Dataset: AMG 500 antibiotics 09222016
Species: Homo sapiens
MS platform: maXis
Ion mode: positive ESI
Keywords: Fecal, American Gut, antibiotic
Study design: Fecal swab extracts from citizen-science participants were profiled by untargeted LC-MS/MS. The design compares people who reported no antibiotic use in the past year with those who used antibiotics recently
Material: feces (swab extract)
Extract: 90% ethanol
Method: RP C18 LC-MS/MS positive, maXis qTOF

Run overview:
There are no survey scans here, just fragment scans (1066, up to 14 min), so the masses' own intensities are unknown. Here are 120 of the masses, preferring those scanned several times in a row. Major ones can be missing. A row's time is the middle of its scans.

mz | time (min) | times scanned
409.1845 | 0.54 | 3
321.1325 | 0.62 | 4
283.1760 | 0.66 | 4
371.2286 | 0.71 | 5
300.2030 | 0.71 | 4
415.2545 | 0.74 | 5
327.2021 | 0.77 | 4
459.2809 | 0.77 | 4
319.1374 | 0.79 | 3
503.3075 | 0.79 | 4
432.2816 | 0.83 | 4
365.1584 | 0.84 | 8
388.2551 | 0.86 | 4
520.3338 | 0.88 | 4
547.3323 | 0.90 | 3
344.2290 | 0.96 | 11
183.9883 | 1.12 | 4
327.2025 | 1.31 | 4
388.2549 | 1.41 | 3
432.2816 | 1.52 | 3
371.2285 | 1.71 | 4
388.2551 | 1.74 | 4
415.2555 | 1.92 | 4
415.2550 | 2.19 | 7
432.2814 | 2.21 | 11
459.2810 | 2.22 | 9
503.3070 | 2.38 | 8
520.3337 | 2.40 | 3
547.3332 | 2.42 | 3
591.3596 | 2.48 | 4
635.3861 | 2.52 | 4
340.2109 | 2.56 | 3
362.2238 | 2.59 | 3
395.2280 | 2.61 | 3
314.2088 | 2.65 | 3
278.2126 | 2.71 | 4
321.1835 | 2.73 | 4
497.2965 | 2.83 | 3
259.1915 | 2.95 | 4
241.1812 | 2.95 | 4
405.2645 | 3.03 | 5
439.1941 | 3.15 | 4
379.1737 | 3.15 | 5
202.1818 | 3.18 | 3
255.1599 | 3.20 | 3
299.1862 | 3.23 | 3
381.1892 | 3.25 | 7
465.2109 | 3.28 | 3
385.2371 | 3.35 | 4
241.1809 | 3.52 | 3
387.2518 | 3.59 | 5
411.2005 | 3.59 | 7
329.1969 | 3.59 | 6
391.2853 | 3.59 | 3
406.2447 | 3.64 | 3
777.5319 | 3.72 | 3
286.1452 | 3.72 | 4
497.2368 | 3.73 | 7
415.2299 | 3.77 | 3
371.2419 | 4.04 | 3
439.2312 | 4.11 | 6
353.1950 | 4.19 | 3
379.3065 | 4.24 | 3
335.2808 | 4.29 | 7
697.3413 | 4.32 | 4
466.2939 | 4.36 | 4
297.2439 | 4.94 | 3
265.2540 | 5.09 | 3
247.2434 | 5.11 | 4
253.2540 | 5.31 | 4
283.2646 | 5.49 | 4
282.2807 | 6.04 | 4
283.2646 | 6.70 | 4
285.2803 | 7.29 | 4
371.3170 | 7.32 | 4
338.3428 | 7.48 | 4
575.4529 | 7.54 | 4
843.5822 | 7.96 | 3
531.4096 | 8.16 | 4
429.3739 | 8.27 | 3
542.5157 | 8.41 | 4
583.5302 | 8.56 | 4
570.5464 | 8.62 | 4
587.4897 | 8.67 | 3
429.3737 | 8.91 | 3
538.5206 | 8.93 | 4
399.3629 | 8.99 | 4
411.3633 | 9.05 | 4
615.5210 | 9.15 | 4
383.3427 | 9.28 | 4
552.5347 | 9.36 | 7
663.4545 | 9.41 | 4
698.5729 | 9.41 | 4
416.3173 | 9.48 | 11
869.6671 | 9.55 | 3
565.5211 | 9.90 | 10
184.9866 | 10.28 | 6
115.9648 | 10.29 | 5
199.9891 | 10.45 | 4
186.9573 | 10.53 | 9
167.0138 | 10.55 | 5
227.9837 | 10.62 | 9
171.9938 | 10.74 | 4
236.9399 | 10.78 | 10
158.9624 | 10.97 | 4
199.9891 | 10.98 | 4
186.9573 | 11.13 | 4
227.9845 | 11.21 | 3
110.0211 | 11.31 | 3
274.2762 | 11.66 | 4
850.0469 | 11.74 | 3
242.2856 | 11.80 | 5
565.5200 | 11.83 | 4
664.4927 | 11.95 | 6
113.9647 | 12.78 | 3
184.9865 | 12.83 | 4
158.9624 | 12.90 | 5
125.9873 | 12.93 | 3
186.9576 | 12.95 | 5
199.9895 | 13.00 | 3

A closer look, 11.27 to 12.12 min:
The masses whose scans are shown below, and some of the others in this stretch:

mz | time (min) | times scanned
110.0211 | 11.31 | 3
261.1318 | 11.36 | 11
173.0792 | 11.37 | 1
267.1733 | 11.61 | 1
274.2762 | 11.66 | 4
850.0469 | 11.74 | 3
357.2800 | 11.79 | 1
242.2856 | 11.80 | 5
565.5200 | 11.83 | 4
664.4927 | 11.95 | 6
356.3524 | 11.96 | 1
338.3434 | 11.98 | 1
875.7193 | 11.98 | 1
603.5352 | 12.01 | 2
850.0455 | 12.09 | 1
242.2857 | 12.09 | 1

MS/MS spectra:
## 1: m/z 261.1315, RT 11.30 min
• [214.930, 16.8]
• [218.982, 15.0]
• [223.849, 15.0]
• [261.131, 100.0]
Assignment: Tentative composition C10H22NaO6+. Another ion of the same compound would help confirm this.

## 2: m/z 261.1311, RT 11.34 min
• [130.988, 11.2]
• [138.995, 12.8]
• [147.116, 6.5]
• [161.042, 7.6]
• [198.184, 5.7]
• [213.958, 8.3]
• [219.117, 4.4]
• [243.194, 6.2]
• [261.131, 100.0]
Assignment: Tentative composition C10H22NaO6+. Another ion of the same compound would help confirm this.

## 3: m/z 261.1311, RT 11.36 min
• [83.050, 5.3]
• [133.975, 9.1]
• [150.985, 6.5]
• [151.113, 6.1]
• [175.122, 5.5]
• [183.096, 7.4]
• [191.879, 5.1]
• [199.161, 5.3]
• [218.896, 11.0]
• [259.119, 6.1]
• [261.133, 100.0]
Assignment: Tentative composition C10H22NaO6+. Another ion of the same compound would help confirm this.

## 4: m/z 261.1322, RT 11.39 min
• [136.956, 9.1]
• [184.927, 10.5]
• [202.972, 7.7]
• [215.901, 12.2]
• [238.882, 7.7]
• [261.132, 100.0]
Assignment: Tentative composition C10H22NaO6+. Another ion of the same compound would help confirm this.

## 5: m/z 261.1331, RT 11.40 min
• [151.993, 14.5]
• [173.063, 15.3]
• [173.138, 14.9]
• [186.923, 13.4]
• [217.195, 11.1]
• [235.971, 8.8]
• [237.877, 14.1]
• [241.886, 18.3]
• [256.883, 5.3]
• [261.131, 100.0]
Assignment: Tentative composition C10H22NaO6+. Another ion of the same compound would help confirm this.

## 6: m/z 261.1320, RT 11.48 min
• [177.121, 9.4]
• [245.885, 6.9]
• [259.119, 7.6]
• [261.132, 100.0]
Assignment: Tentative composition C10H22NaO6+. Another ion of the same compound would help confirm this.

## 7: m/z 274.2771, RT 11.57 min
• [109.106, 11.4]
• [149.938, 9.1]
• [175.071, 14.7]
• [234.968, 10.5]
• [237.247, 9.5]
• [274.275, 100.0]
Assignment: Tentative composition C16H36NO2+. This scan alone may not settle the call.

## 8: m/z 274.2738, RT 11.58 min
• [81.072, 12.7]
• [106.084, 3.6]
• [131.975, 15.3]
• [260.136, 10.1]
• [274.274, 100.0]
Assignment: Tentative composition C16H36NO2+. This scan alone may not settle the call.

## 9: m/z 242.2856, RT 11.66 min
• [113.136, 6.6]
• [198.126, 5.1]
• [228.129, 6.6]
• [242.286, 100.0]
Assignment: Tentative composition C16H36N+.

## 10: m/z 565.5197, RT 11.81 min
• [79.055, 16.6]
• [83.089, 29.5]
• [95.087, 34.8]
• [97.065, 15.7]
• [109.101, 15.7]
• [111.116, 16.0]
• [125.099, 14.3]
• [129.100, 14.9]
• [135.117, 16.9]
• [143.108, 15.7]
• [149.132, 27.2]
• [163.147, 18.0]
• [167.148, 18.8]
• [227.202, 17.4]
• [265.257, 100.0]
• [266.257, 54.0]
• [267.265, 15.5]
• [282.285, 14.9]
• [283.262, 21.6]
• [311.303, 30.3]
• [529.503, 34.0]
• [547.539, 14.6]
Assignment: Mass differences fit 2 H2O to 529.503. Small ions: 95.087 C7H11+, 79.055 C6H7+. No formula scored well. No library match.

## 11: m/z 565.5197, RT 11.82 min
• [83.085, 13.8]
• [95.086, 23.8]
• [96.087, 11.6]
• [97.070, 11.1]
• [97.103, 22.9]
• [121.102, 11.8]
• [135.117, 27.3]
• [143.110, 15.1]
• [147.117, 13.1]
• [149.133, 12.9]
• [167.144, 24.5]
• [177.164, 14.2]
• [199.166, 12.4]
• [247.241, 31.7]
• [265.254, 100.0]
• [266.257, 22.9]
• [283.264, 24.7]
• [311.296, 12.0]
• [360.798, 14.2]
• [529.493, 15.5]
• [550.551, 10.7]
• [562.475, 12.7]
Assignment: Ion formula C36H69O4+; adduct and structure open. Estimated probability 0.91.
Assigned peaks:
  311.296 C20H39O2+
  283.264 C18H35O2+
  265.254 C18H33O+
  177.164 C13H21+
  167.144 C11H19O+
  149.133 C11H17+
  147.117 C11H15+
  135.117 C10H15+
  121.102 C9H13+
  95.086 C7H11+
  83.085 C6H11+

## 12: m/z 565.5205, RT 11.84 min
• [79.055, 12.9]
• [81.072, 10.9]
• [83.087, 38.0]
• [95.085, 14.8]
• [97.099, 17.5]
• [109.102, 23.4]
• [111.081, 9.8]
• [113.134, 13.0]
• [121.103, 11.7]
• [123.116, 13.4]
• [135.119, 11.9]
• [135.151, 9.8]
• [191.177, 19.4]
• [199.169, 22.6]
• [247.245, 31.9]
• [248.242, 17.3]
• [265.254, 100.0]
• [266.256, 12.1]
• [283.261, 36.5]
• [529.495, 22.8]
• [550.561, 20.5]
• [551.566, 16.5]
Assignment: Tentative composition C36H69O4+. Estimated probability 0.90.
Assigned peaks:
  265.254 C18H33O+
  247.245 C18H31+
  135.119 C10H15+
  123.116 C9H15+
  121.103 C9H13+
  113.134 C8H17+
  111.081 C7H11O+
  109.102 C8H13+
  83.087 C6H11+
  81.072 C6H9+
  79.055 C6H7+

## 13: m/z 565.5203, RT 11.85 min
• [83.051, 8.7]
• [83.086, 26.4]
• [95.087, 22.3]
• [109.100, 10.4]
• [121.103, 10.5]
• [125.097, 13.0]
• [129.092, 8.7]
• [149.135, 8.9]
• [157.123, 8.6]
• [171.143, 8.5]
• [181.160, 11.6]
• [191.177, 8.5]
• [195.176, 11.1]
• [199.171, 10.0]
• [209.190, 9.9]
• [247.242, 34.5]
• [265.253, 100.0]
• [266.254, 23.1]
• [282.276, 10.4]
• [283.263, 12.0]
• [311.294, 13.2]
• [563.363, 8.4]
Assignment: Ion formula C36H69O4+; adduct and structure open. Estimated probability 1.00.
Assigned peaks:
  283.263 C18H35O2+
  265.253 C18H33O+
  247.242 C18H31+
  209.190 C14H25O+
  199.171 C12H23O2+
  195.176 C13H23O+
  181.160 C12H21O+
  157.123 C9H17O2+
  129.092 C7H13O2+
  125.097 C8H13O+
  95.087 C7H11+
  83.086 C6H11+

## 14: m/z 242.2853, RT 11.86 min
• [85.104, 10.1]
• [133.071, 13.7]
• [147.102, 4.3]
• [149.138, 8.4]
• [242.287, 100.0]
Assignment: Ion formula C16H36N+; adduct and structure open.

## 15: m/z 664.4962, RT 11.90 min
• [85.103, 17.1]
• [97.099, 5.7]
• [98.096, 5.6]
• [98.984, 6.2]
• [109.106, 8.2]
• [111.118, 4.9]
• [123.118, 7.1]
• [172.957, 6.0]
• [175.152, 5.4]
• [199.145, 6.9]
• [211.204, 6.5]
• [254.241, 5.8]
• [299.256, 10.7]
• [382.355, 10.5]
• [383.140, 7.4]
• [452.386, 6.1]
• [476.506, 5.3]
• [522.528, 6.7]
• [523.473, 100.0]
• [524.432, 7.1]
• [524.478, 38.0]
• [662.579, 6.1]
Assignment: Lipid: PE 30:0 (C35H70NO8P, [M+H]+).
Assigned peaks:
  524.432 C31H58NO5+
  523.473 C33H63O4+
  522.528 C34H68NO2+
  452.386 C24H55NO4P+
  123.118 C9H15+
  111.118 C8H15+
  98.984 H4O4P+
  98.096 C6H12N+
  85.103 C6H13+

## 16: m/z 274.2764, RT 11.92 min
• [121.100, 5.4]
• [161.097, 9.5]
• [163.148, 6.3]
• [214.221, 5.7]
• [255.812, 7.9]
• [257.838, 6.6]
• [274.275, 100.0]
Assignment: Tentative composition C16H36NO2+. This scan alone may not settle the call.

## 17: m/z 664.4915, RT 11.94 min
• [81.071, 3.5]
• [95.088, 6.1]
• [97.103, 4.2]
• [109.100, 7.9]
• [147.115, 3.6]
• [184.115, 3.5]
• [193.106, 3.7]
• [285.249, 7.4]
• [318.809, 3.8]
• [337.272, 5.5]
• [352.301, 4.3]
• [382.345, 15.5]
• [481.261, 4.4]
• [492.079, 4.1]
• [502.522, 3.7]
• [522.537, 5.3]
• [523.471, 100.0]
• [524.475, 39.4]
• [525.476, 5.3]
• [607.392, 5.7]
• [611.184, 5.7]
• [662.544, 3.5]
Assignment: phosphatidylethanolamine; PE 30:0; C35H70NO8P; [M+H]+.

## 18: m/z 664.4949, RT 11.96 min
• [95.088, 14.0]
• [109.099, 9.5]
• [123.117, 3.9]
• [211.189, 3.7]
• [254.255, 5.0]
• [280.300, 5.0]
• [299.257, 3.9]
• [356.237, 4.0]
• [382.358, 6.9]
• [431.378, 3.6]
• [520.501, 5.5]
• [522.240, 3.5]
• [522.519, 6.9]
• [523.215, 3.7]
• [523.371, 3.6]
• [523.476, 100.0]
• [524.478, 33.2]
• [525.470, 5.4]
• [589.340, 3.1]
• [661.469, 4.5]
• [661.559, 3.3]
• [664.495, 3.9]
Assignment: Level 3: PE 30:0 | C35H70NO8P | [M+H]+.
Assigned peaks:
  664.495 precursor
  523.476 C33H63O4+
  280.300 C19H38N+

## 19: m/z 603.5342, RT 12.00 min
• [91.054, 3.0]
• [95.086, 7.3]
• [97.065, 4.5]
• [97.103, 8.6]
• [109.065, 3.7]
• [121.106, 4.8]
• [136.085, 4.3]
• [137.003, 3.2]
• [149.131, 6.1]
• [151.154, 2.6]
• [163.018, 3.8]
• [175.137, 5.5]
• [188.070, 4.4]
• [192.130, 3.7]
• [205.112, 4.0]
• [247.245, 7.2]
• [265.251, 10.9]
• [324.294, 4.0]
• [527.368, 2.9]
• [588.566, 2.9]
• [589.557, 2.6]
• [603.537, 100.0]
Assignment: Tentative composition C39H71O4+.

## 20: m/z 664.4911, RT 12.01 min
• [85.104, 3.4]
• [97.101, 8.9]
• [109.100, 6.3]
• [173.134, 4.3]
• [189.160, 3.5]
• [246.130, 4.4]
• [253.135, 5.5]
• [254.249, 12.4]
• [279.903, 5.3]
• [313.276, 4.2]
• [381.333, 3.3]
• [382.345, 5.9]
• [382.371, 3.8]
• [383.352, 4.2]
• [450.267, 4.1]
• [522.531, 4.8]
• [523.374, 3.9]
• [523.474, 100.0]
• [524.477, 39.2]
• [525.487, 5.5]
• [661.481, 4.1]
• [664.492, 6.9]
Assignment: Lipid: PE 30:0 (C35H70NO8P, [M+H]+).
Assigned peaks:
  523.474 C33H63O4+
  522.531 C34H68NO2+
  450.267 C21H41NO7P+
  383.352 C24H47O3+
  313.276 C19H37O3+
  254.249 C16H32NO+
  246.130 C18H16N+
  173.134 C13H17+
  97.101 C7H13+

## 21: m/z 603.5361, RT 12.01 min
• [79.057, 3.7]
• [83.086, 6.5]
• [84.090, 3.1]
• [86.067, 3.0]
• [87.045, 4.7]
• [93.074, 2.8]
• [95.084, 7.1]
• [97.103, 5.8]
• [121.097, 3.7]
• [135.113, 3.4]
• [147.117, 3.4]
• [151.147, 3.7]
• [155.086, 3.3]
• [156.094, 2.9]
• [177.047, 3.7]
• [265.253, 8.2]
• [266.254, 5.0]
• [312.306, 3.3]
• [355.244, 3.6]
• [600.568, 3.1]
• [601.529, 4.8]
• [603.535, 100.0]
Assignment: Ion C39H71O4+, likely [M+H-H2O]+ of C39H72O5; structure open.

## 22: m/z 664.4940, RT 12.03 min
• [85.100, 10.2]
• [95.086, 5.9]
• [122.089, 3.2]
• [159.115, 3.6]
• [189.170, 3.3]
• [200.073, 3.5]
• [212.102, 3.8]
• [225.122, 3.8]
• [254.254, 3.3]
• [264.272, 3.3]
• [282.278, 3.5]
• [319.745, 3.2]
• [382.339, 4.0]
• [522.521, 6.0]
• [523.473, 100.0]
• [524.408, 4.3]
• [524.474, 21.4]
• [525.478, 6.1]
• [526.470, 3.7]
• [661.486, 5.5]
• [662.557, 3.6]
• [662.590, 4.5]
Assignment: PE 30:0, C35H70NO8P, [M+H]+; phosphatidylethanolamine by its class-specific fragments. Only the total of carbons and double bonds is known.
Assigned peaks:
  524.408 C27H59NO6P+
  523.473 C33H63O4+
  95.086 C7H11+

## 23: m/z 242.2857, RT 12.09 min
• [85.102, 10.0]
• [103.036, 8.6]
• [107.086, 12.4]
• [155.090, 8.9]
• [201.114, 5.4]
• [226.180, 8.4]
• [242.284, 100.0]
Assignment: Ion formula C16H36N+; adduct and structure open.

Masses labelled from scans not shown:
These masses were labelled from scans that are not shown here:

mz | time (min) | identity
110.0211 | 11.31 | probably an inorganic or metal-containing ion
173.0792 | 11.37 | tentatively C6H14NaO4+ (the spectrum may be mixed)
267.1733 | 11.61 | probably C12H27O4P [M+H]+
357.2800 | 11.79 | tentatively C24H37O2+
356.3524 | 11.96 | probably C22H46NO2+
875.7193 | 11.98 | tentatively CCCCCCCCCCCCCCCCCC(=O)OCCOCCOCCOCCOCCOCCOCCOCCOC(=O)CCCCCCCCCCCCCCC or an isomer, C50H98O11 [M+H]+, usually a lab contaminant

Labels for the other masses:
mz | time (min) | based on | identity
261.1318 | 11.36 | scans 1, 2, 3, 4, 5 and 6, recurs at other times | tentatively C10H22NaO6+ (perhaps background, or a peak's tail)
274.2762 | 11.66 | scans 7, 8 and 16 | tentatively C16H36NO2+
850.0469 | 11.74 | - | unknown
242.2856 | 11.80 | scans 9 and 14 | tentatively C16H36N+
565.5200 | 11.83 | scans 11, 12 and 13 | C36H69O4+
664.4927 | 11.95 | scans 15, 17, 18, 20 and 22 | PE 30:0, C35H70NO8P [M+H]+
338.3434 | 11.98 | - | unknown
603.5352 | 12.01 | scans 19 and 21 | probably C39H72O5 [M+H-H2O]+
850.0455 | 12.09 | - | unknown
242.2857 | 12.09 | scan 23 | probably C16H36N+